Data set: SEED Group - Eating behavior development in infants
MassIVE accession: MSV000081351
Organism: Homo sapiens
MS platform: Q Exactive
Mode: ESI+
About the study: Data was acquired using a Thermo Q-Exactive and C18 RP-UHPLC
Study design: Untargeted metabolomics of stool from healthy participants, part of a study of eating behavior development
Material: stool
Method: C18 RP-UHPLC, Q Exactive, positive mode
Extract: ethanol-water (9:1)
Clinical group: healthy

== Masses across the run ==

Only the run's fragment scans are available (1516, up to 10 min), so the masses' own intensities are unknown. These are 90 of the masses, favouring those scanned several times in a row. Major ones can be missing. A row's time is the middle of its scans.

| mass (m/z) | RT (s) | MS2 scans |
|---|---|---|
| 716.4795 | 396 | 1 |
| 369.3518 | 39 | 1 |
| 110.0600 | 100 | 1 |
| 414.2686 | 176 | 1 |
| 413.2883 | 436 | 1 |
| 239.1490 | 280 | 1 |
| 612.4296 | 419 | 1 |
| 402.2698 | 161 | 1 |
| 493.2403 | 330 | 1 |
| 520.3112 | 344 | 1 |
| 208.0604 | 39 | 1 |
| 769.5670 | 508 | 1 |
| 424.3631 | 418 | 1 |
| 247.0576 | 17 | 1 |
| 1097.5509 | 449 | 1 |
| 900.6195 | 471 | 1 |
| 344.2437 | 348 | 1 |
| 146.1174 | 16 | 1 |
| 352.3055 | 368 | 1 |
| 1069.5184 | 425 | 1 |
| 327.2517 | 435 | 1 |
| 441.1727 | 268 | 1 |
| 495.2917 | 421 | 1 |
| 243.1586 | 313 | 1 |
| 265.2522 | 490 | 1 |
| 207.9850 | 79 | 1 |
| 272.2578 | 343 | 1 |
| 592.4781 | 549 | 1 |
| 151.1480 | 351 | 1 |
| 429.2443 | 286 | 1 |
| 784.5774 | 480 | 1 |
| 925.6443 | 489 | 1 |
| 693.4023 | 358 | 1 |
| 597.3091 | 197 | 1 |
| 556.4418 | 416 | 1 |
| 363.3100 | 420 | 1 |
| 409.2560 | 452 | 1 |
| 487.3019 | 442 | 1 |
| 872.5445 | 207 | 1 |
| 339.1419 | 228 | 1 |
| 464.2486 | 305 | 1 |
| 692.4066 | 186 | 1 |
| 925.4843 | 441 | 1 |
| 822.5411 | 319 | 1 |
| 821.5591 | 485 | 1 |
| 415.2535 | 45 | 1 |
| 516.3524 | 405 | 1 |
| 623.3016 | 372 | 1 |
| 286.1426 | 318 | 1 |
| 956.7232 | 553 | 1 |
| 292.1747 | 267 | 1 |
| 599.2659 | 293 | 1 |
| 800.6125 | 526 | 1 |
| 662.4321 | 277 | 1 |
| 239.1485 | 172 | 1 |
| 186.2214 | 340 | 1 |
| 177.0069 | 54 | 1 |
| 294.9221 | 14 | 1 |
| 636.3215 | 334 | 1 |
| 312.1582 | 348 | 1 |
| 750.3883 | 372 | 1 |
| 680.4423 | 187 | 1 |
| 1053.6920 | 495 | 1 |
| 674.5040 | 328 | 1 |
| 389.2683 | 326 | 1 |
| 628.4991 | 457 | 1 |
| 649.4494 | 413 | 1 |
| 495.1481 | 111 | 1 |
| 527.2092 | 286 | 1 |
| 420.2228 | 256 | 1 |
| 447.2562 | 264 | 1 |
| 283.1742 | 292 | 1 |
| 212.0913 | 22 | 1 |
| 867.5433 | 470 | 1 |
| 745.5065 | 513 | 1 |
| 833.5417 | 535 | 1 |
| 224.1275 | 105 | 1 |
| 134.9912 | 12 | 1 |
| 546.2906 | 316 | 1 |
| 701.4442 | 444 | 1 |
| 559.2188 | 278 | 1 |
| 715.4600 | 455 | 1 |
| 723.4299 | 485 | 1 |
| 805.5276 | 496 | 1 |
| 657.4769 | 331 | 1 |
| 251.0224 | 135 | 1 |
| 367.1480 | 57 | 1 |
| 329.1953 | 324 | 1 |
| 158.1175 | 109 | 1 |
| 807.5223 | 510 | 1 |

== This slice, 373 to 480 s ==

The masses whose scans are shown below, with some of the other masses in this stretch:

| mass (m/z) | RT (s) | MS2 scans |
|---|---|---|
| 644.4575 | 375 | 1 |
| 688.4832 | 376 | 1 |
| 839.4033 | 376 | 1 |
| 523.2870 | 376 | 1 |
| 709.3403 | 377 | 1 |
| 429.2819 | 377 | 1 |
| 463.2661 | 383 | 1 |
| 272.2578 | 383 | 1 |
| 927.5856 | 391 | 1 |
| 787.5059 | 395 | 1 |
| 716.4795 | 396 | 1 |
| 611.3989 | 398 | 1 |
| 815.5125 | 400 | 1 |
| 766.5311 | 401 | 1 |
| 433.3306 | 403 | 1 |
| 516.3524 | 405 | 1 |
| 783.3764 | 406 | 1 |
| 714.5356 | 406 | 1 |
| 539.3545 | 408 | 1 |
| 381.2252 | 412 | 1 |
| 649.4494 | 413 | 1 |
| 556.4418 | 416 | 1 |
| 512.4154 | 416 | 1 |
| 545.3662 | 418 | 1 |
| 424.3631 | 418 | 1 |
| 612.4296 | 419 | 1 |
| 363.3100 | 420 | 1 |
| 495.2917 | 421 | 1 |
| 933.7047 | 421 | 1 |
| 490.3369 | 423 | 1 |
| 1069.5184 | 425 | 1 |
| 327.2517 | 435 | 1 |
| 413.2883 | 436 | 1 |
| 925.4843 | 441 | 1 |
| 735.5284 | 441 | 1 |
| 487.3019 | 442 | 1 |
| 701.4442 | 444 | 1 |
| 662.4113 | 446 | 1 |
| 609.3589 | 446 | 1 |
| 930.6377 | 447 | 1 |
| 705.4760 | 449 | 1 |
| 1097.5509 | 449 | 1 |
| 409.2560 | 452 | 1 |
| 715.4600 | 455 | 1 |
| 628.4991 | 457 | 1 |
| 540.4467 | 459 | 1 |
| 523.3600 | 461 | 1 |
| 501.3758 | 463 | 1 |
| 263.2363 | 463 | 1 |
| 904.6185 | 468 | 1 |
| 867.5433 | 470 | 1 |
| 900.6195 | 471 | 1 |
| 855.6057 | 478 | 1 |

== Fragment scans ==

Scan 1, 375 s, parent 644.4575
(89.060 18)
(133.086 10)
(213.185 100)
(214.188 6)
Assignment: C31H66NO12+; most likely C31H62O12 as [M+NH4]+. No structure assigned. Likely class: Fatty Acyls.
Candidates for C31H62O12 [M+NH4]+, with the chance of each:
  CCCCCCCCCCC(=O)OCCOCCOCCOCCOCCOCCOCCOCCOCCOCCO (in silico) 20%
  other 80%
Peak formulas, by exact mass:
  m/z 89.060 C4H9O2+
  m/z 213.185 C13H25O2+

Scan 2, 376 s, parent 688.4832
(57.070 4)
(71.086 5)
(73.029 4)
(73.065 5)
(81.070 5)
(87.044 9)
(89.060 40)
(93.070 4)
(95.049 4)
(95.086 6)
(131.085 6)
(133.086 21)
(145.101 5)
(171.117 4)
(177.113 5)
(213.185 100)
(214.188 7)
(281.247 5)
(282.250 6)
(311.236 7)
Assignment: C33H70NO13+; most likely C33H66O13 as [M+NH4]+. No structure assigned.
Candidates for C33H66O13 [M+NH4]+, with the chance of each:
  CCCCCCCCCCC(=O)OCCOCCOCCOCCOCCOCCOCCOCCOCCOCCOCCO (in silico) 19%
  other 81%
Peak formulas, by exact mass:
  m/z 57.070 C4H9+
  m/z 71.086 C5H11+
  m/z 73.029 C3H5O2+
  m/z 73.065 C4H9O+
  m/z 81.070 C6H9+
  m/z 87.044 C4H7O2+
  m/z 89.060 C4H9O2+
  m/z 93.070 C7H9+
  m/z 95.049 C6H7O+
  m/z 95.086 C7H11+
  m/z 131.085 C10H11+
  m/z 145.101 C11H13+
  m/z 171.117 C13H15+
  m/z 177.113 C8H17O4+
  m/z 213.185 C13H25O2+
  m/z 281.247 C18H33O2+
  m/z 311.236 C22H31O+

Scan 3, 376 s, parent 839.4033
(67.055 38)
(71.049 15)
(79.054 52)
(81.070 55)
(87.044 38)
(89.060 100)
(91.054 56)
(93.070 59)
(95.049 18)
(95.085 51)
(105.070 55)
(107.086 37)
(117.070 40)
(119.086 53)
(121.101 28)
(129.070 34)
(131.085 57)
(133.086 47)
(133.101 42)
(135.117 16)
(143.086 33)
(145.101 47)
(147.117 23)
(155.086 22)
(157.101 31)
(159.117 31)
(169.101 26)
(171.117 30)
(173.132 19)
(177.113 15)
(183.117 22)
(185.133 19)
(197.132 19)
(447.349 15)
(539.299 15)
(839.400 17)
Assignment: Low-mass fragments fit 173.132 C13H17+, 171.117 C13H15+, 169.101 C13H13+, 159.117 C12H15+, 157.101 C12H13+, 155.086 C12H11+, 147.117 C11H15+, 145.101 C11H13+, 143.086 C11H11+, 135.117 C10H15+, 131.085 C10H11+, 129.070 C10H9+, 121.101 C9H13+, 119.086 C9H11+, 117.070 C9H9+, 107.086 C8H11+, 105.070 C8H9+, 95.085 C7H11+, 95.049 C6H7O+, 93.070 C7H9+, 91.054 C7H7+, 89.060 C4H9O2+, 87.044 C4H7O2+, 81.070 C6H9+, 79.054 C6H7+, 71.049 C4H7O+, 67.055 C5H7+. Often a marker: 91.054 (benzyl or tropylium), 89.060 (polyethylene glycol unit); isomers are possible.

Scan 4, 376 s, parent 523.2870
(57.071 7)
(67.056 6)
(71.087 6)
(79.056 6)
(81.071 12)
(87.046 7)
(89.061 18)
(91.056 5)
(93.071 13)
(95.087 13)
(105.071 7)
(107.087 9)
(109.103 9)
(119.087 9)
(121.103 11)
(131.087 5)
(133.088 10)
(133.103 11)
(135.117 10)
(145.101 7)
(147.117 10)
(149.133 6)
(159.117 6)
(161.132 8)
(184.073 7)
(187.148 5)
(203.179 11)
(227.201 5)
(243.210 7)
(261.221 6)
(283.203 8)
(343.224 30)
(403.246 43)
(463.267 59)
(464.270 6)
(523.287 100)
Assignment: C26H44NaO9+; most likely C26H44O9 as [M+Na]+. No structure assigned.
Peak formulas, by exact mass:
  m/z 135.117 C10H15+
  m/z 145.101 C11H13+
  m/z 147.117 C11H15+
  m/z 149.133 C11H17+
  m/z 159.117 C12H15+
  m/z 161.132 C12H17+
  m/z 187.148 C14H19+
  m/z 203.179 C15H23+
  m/z 227.201 C14H27O2+
  m/z 243.210 C18H27+
  m/z 261.221 C18H29O+
  m/z 283.203 C18H28NaO+
  m/z 343.224 C20H32NaO3+
  m/z 463.267 C24H40NaO7+ (loss of C2H4O2)
  m/z 523.287 precursor

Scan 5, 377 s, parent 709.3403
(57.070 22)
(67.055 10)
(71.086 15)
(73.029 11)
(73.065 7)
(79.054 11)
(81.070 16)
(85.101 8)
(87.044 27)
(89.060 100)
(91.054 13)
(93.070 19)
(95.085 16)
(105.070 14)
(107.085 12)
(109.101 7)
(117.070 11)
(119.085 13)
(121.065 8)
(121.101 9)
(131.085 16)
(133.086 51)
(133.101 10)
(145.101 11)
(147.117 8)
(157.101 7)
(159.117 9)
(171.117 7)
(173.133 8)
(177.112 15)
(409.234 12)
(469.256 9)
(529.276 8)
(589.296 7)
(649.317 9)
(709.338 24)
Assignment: Candidate ion formulas, none certain: C36H53O14+, score 0.58; C29H58O17P+, score 0.21; C31H53N2O16+, score 0.09. The first would be C36H52O14 as [M+H]+. Assuming C36H53O14+: peaks explained: 177.112 C8H17O4+, 173.133 C13H17+, 171.117 C13H15+, 159.117 C12H15+, 157.101 C12H13+, 147.117 C11H15+, 145.101 C11H13+, 131.085 C10H11+, 121.101 C9H13+, 121.065 C8H9O+, 119.085 C9H11+, 117.070 C9H9+, 109.101 C8H13+, 107.085 C8H11+, 105.070 C8H9+, 95.085 C7H11+, 93.070 C7H9+, 91.054 C7H7+, 89.060 C4H9O2+, 87.044 C4H7O2+, 85.101 C6H13+, 81.070 C6H9+, 79.054 C6H7+, 73.065 C4H9O+, 73.029 C3H5O2+, 71.086 C5H11+, 67.055 C5H7+, 57.070 C4H9+.

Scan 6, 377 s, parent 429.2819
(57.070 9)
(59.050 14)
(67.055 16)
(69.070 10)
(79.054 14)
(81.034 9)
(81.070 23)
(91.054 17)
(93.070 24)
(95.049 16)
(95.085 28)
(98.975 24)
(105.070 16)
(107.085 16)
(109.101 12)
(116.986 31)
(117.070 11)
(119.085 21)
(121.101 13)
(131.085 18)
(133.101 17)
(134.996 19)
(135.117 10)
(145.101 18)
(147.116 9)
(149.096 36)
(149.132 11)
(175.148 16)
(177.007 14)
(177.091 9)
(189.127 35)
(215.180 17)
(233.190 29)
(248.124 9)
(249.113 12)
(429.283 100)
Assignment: Tentative composition C21H42NaO7+. Another ion of the same compound would help confirm this.
Peak formulas, by exact mass:
  m/z 57.070 C4H9+
  m/z 59.050 C3H7O+
  m/z 67.055 C5H7+
  m/z 69.070 C5H9+
  m/z 79.054 C6H7+
  m/z 81.034 C5H5O+
  m/z 81.070 C6H9+
  m/z 91.054 C7H7+
  m/z 93.070 C7H9+
  m/z 95.049 C6H7O+
  m/z 95.085 C7H11+
  m/z 105.070 C8H9+
  m/z 107.085 C8H11+
  m/z 109.101 C8H13+
  m/z 117.070 C9H9+
  m/z 119.085 C9H11+
  m/z 121.101 C9H13+
  m/z 131.085 C10H11+
  m/z 135.117 C10H15+
  m/z 145.101 C11H13+
  m/z 147.116 C11H15+
  m/z 149.096 C10H13O+
  m/z 149.132 C11H17+
  m/z 175.148 C13H19+
  m/z 177.091 C11H13O2+
  m/z 189.127 C13H17O+
  m/z 215.180 C16H23+
  m/z 233.190 C16H25O+
  m/z 429.283 precursor

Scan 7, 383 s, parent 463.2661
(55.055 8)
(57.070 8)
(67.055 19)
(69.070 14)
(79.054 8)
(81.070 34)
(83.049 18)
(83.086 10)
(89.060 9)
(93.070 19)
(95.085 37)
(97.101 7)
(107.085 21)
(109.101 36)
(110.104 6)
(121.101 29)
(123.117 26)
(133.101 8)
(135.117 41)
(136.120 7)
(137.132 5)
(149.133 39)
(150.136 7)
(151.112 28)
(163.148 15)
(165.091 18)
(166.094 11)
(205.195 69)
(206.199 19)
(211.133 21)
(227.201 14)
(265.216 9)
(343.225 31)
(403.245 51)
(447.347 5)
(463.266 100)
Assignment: C24H40NaO7+; most likely C24H40O7 as [M+Na]+. No structure assigned.
Peak formulas, by exact mass:
  m/z 55.055 C4H7+
  m/z 57.070 C4H9+
  m/z 67.055 C5H7+
  m/z 69.070 C5H9+
  m/z 79.054 C6H7+
  m/z 81.070 C6H9+
  m/z 83.049 C5H7O+
  m/z 83.086 C6H11+
  m/z 93.070 C7H9+
  m/z 95.085 C7H11+
  m/z 97.101 C7H13+
  m/z 107.085 C8H11+
  m/z 109.101 C8H13+
  m/z 121.101 C9H13+
  m/z 123.117 C9H15+
  m/z 135.117 C10H15+
  m/z 137.132 C10H17+
  m/z 149.133 C11H17+
  m/z 151.112 C10H15O+
  m/z 163.148 C12H19+
  m/z 165.091 C10H13O2+
  m/z 205.195 C15H25+
  m/z 211.133 C12H19O3+
  m/z 227.201 C14H27O2+
  m/z 265.216 C17H29O2+
  m/z 343.225 C20H32NaO3+
  m/z 403.245 C22H36NaO5+ (loss of C2H4O2)
  m/z 463.266 precursor

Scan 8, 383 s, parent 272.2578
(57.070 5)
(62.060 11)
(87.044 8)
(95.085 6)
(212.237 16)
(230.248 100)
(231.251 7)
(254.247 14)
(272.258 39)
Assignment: Tentatively N-dodecyl-N-(2-hydroxyethyl)acetamide, CCCCCCCCCCCCN(CCO)C(C)=O or a related isomer (C16H33NO2, [M+H]+). Likely class: Carboxylic acids and derivatives.
Peak formulas, by exact mass:
  m/z 57.070 C4H9+
  m/z 62.060 C2H8NO+
  m/z 87.044 C4H7O2+
  m/z 95.085 C7H11+
  m/z 212.237 C14H30N+ (loss of C2H4O2)
  m/z 230.248 C14H32NO+ (loss of C2H2O)
  m/z 254.247 C16H32NO+ (loss of H2O)
  m/z 272.258 precursor

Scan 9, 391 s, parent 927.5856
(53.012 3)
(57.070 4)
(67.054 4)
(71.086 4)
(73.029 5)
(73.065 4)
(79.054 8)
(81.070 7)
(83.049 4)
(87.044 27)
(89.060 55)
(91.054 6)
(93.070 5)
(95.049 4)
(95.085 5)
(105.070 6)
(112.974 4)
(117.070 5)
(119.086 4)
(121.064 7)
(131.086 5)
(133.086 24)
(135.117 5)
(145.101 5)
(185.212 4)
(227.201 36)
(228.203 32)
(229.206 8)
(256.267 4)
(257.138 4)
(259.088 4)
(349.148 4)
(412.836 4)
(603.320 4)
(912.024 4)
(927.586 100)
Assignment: C44H88NaO18+; most likely C44H88O18 as [M+Na]+. No structure assigned. Another ion of the same compound would help confirm this.
Peak formulas, by exact mass:
  m/z 57.070 C4H9+
  m/z 67.054 C5H7+
  m/z 71.086 C5H11+
  m/z 73.029 C3H5O2+
  m/z 73.065 C4H9O+
  m/z 79.054 C6H7+
  m/z 81.070 C6H9+
  m/z 83.049 C5H7O+
  m/z 87.044 C4H7O2+
  m/z 89.060 C4H9O2+
  m/z 91.054 C7H7+
  m/z 93.070 C7H9+
  m/z 95.049 C6H7O+
  m/z 95.085 C7H11+
  m/z 105.070 C8H9+
  m/z 117.070 C9H9+
  m/z 119.086 C9H11+
  m/z 121.064 C8H9O+
  m/z 131.086 C10H11+
  m/z 135.117 C10H15+
  m/z 145.101 C11H13+
  m/z 227.201 C14H27O2+
  m/z 257.138 C13H21O5+
  m/z 603.320 C26H51O15+
  m/z 927.586 precursor

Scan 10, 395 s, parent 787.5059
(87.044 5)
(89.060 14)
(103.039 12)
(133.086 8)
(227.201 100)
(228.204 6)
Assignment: Tentatively CCCCCCCCCCCC(=O)OCCOCCOCCOCCOCCOCCOCCOCCOCCOCCOCCOCCOCC(=O)O or a related isomer (C38H74O16, [M+H]+).
Peak formulas, by exact mass:
  m/z 87.044 C4H7O2+
  m/z 89.060 C4H9O2+
  m/z 103.039 C4H7O3+
  m/z 227.201 C14H27O2+

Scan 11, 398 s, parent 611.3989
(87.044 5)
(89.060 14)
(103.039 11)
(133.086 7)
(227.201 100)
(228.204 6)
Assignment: Tentatively CCCCCCCCCCCC(=O)OCCOCCOCCOCCOCCOCCOCCOCCOCC(=O)O or a related isomer (C30H58O12, [M+H]+).
Peak formulas, by exact mass:
  m/z 87.044 C4H7O2+
  m/z 89.060 C4H9O2+
  m/z 103.039 C4H7O3+
  m/z 227.201 C14H27O2+

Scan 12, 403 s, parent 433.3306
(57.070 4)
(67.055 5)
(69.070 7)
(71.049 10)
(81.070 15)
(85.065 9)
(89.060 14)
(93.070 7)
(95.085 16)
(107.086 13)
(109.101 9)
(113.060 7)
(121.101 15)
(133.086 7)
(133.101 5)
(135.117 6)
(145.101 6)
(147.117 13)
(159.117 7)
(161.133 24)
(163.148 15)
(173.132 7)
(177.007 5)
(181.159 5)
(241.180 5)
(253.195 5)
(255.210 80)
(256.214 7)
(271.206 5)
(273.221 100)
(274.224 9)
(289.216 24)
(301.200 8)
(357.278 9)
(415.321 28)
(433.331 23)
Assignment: Tentatively Barbourgenin, CC1C2C(CC3C4CCC5CC(O)CCC5(C)C4CCC32C)OC12CCC(CO)CO2 or a related isomer (C27H44O4, [M+H]+).
Candidates for C27H44O4 [M+H]+, with the chance of each:
  Barbourgenin, CC1C2C(CC3C4CCC5CC(O)CCC5(C)C4CCC32C)OC12CCC(CO)CO2 5%
  CC1COC(C2(O)OC3CC4C5CCC6CC(O)CCC6(C)C5CCC4(C)C3C2C)C1 5%
  other 90%
Peak formulas, by exact mass:
  m/z 57.070 C4H9+
  m/z 67.055 C5H7+
  m/z 69.070 C5H9+
  m/z 71.049 C4H7O+
  m/z 81.070 C6H9+
  m/z 85.065 C5H9O+
  m/z 93.070 C7H9+
  m/z 95.085 C7H11+
  m/z 107.086 C8H11+
  m/z 109.101 C8H13+
  m/z 113.060 C6H9O2+
  m/z 121.101 C9H13+
  m/z 135.117 C10H15+
  m/z 145.101 C11H13+
  m/z 147.117 C11H15+
  m/z 159.117 C12H15+
  m/z 161.133 C12H17+
  m/z 163.148 C12H19+
  m/z 173.132 C13H17+
  m/z 181.159 C12H21O+
  m/z 241.180 C14H25O3+
  m/z 255.210 C19H27+
  m/z 271.206 C19H27O+
  m/z 273.221 C19H29O+
  m/z 289.216 C19H29O2+
  m/z 357.278 C24H37O2+ (loss of C3H8O2)
  m/z 415.321 C27H43O3+ (loss of H2O)
  m/z 433.331 precursor

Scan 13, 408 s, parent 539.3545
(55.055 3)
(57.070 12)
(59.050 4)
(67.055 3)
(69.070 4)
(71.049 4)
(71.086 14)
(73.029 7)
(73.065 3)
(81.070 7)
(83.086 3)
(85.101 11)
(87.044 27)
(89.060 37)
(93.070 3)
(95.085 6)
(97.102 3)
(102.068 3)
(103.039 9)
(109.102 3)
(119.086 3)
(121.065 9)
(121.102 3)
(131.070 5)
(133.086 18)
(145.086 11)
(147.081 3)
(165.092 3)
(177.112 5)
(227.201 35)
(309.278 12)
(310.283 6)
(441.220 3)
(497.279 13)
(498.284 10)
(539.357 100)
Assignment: Low-mass fragments fit 145.086 C7H13O3+, 131.070 C6H11O3+, 121.102 C9H13+, 121.065 C8H9O+, 119.086 C9H11+, 109.102 C8H13+, 103.039 C4H7O3+, 97.102 C7H13+, 95.085 C7H11+, 93.070 C7H9+, 89.060 C4H9O2+, 87.044 C4H7O2+, 85.101 C6H13+, 83.086 C6H11+, 81.070 C6H9+, 73.065 C4H9O+, 73.029 C3H5O2+, 71.086 C5H11+, 71.049 C4H7O+, 69.070 C5H9+, 67.055 C5H7+, 59.050 C3H7O+, 57.070 C4H9+, 55.055 C4H7+. Often a marker: 89.060 (polyethylene glycol unit); isomers are possible.

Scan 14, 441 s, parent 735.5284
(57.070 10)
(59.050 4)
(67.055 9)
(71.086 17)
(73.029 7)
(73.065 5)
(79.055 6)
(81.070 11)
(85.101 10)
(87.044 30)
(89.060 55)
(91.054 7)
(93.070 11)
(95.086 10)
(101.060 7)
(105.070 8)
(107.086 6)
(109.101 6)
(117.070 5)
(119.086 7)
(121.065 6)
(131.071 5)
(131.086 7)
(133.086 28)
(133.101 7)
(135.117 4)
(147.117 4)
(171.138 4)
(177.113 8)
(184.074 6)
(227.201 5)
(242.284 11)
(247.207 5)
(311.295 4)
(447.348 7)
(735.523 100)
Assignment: Low-mass fragments fit 171.138 C10H19O2+, 147.117 C11H15+, 135.117 C10H15+, 131.086 C10H11+, 131.071 C6H11O3+, 121.065 C8H9O+, 119.086 C9H11+, 117.070 C9H9+, 109.101 C8H13+, 107.086 C8H11+, 105.070 C8H9+, 101.060 C5H9O2+, 95.086 C7H11+, 93.070 C7H9+, 91.054 C7H7+, 89.060 C4H9O2+, 87.044 C4H7O2+, 85.101 C6H13+, 81.070 C6H9+, 79.055 C6H7+, 73.065 C4H9O+, 73.029 C3H5O2+, 71.086 C5H11+, 67.055 C5H7+, 59.050 C3H7O+, 57.070 C4H9+. Often a marker: 89.060 (polyethylene glycol unit); isomers are possible. Candidate ion formulas, none certain: C38H76N2O9P+, score 0.11.

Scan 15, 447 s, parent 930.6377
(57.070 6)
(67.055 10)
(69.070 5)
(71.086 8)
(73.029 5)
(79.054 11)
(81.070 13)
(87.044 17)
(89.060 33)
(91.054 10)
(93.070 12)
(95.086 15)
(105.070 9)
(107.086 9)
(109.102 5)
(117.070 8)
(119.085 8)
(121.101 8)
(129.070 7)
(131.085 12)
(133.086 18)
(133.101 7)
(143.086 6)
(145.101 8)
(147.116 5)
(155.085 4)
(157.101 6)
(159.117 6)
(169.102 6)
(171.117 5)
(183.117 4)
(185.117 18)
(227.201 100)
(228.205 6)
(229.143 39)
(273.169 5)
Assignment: C46H92NO17+; most likely C46H88O17 as [M+NH4]+. No structure assigned.
Candidates for C46H88O17 [M+NH4]+, with the chance of each:
  CCCCCCCCCCCC(=O)OCCOCCOCCOCCOCCOCCOCCOCCOCCOCCOCCOCCOC(=O)CCCCCCCCC(=O)O (in silico) 21%
  other 79%
Peak formulas, by exact mass:
  m/z 57.070 C4H9+
  m/z 67.055 C5H7+
  m/z 69.070 C5H9+
  m/z 71.086 C5H11+
  m/z 73.029 C3H5O2+
  m/z 79.054 C6H7+
  m/z 81.070 C6H9+
  m/z 87.044 C4H7O2+
  m/z 89.060 C4H9O2+
  m/z 91.054 C7H7+
  m/z 93.070 C7H9+
  m/z 95.086 C7H11+
  m/z 105.070 C8H9+
  m/z 107.086 C8H11+
  m/z 109.102 C8H13+
  m/z 117.070 C9H9+
  m/z 119.085 C9H11+
  m/z 121.101 C9H13+
  m/z 129.070 C10H9+
  m/z 131.085 C10H11+
  m/z 143.086 C11H11+
  m/z 145.101 C11H13+
  m/z 147.116 C11H15+
  m/z 155.085 C12H11+
  m/z 157.101 C12H13+
  m/z 159.117 C12H15+
  m/z 169.102 C13H13+
  m/z 171.117 C13H15+
  m/z 183.117 C14H15+
  m/z 185.117 C10H17O3+
  m/z 227.201 C14H27O2+
  m/z 229.143 C12H21O4+
  m/z 273.169 C14H25O5+

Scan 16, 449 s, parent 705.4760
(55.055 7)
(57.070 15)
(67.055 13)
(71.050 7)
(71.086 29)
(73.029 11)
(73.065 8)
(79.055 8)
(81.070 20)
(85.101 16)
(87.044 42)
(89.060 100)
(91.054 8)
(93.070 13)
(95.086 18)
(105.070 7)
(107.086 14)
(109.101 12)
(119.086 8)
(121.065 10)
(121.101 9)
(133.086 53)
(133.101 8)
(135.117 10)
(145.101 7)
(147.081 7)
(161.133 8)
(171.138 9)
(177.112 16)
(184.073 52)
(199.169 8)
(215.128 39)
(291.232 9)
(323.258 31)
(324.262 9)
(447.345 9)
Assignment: Low-mass fragments fit 171.138 C10H19O2+, 161.133 C12H17+, 145.101 C11H13+, 135.117 C10H15+, 121.101 C9H13+, 121.065 C8H9O+, 119.086 C9H11+, 109.101 C8H13+, 107.086 C8H11+, 105.070 C8H9+, 95.086 C7H11+, 93.070 C7H9+, 91.054 C7H7+, 89.060 C4H9O2+, 87.044 C4H7O2+, 85.101 C6H13+, 81.070 C6H9+, 79.055 C6H7+, 73.065 C4H9O+, 73.029 C3H5O2+, 71.086 C5H11+, 71.050 C4H7O+, 67.055 C5H7+, 57.070 C4H9+, 55.055 C4H7+. Often a marker: 89.060 (polyethylene glycol unit); isomers are possible.

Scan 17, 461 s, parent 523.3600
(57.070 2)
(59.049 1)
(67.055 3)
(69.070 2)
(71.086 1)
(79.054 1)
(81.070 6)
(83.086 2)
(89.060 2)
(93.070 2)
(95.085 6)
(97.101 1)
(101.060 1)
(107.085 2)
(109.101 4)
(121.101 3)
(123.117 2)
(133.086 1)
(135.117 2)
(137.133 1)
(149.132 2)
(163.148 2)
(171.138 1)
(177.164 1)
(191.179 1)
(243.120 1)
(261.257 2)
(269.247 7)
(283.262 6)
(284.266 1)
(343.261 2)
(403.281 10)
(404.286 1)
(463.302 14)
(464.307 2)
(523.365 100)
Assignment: Low-mass fragments fit 163.148 C12H19+, 149.132 C11H17+, 137.133 C10H17+, 135.117 C10H15+, 123.117 C9H15+, 121.101 C9H13+, 109.101 C8H13+, 107.085 C8H11+, 101.060 C5H9O2+, 97.101 C7H13+, 95.085 C7H11+, 93.070 C7H9+, 89.060 C4H9O2+, 83.086 C6H11+, 81.070 C6H9+, 79.054 C6H7+, 71.086 C5H11+, 69.070 C5H9+, 67.055 C5H7+, 59.049 C3H7O+, 57.070 C4H9+. Often a marker: 89.060 (polyethylene glycol unit); isomers are possible. Candidate ion formulas, none certain: C25H51N2O9+, score 0.09.

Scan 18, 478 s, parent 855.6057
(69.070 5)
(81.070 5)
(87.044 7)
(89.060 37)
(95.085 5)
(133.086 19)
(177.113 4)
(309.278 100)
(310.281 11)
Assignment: Tentative composition C44H87O15+.
Candidates for C44H86O15 [M+H]+, with the chance of each:
  CCCCCCCCC=CCCCCCCCC(=O)OCCOCCOCCOCCOCCOCCOCCOCCOCCOCCOCCOCCOCCO (in silico) 19%
  other 81%
Peak formulas, by exact mass:
  m/z 69.070 C5H9+
  m/z 81.070 C6H9+
  m/z 87.044 C4H7O2+
  m/z 89.060 C4H9O2+
  m/z 95.085 C7H11+
  m/z 177.113 C8H17O4+
  m/z 309.278 C20H37O2+

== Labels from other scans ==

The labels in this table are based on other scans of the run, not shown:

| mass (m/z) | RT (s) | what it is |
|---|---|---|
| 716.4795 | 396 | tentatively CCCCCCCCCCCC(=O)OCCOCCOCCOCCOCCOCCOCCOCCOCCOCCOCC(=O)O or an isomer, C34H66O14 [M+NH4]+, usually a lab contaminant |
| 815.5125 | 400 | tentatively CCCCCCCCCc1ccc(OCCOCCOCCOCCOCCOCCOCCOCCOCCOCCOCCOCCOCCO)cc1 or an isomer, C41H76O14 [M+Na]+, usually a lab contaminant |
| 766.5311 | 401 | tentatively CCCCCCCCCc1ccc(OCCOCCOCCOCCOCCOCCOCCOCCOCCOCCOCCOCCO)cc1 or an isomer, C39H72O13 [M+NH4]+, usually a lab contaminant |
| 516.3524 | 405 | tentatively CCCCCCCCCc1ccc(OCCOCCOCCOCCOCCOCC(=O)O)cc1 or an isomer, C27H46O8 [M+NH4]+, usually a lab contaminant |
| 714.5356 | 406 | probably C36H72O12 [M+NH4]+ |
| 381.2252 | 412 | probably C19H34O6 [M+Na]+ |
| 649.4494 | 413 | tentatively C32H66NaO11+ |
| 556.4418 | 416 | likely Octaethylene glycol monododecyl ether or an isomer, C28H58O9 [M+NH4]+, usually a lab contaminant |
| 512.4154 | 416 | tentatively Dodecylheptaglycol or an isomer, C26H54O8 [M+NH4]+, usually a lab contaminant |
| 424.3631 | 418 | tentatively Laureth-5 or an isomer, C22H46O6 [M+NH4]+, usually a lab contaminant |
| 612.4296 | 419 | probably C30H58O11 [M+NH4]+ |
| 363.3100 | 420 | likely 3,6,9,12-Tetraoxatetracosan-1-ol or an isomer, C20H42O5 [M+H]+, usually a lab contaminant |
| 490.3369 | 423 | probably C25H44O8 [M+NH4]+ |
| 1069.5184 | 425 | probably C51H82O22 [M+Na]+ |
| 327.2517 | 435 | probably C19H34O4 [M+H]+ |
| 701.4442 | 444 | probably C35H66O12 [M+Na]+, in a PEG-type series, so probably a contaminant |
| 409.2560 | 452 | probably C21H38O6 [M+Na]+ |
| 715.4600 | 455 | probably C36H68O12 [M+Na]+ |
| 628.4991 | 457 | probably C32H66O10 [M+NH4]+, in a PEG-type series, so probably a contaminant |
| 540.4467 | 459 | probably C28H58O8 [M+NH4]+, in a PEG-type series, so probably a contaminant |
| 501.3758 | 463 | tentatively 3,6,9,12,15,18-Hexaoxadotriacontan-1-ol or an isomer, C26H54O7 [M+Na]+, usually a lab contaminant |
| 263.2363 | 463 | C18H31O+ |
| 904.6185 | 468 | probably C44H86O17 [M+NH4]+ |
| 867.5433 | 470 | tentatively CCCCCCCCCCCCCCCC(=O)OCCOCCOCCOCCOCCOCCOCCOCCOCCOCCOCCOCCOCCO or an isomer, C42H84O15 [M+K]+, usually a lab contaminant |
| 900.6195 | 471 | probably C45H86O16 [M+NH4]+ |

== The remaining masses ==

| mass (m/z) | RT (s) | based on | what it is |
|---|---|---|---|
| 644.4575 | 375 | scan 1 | probably C31H62O12 [M+NH4]+ |
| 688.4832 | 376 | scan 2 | probably C33H66O13 [M+NH4]+ |
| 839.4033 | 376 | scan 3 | no label |
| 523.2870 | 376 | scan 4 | probably C26H44O9 [M+Na]+ |
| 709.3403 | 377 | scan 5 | no label |
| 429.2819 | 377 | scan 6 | tentatively C21H42NaO7+ |
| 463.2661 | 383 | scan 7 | probably C24H40O7 [M+Na]+ |
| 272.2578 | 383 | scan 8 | tentatively N-dodecyl-N-(2-hydroxyethyl)acetamide or an isomer, C16H33NO2 [M+H]+, usually a lab contaminant |
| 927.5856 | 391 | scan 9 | probably C44H88O18 [M+Na]+ |
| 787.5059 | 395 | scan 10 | tentatively CCCCCCCCCCCC(=O)OCCOCCOCCOCCOCCOCCOCCOCCOCCOCCOCCOCCOCC(=O)O or an isomer, C38H74O16 [M+H]+, usually a lab contaminant |
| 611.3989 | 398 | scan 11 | tentatively CCCCCCCCCCCC(=O)OCCOCCOCCOCCOCCOCCOCCOCCOCC(=O)O or an isomer, C30H58O12 [M+H]+, usually a lab contaminant |
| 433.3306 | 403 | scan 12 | tentatively Barbourgenin or an isomer, C27H44O4 [M+H]+ |
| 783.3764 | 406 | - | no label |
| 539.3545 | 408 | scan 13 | no label |
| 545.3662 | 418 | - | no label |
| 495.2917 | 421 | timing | probably [M+Na]+ of the molecule that gives 490.3369 (C25H44O8) |
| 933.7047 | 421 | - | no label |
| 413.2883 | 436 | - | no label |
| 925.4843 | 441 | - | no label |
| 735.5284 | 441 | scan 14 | no label |
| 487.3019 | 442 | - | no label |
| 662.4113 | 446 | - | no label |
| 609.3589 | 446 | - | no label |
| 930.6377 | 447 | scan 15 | probably C46H88O17 [M+NH4]+ |
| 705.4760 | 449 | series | likely an ethoxylated polymer, in a series with steps of C2H4O |
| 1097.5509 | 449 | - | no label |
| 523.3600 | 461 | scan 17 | no label |
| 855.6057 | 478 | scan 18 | tentatively C44H87O15+ |

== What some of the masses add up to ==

- At 423 s, 2 masses probably come from one molecule, C25H44O8: 490.3369 [M+NH4]+ and 495.2917 [M+Na]+.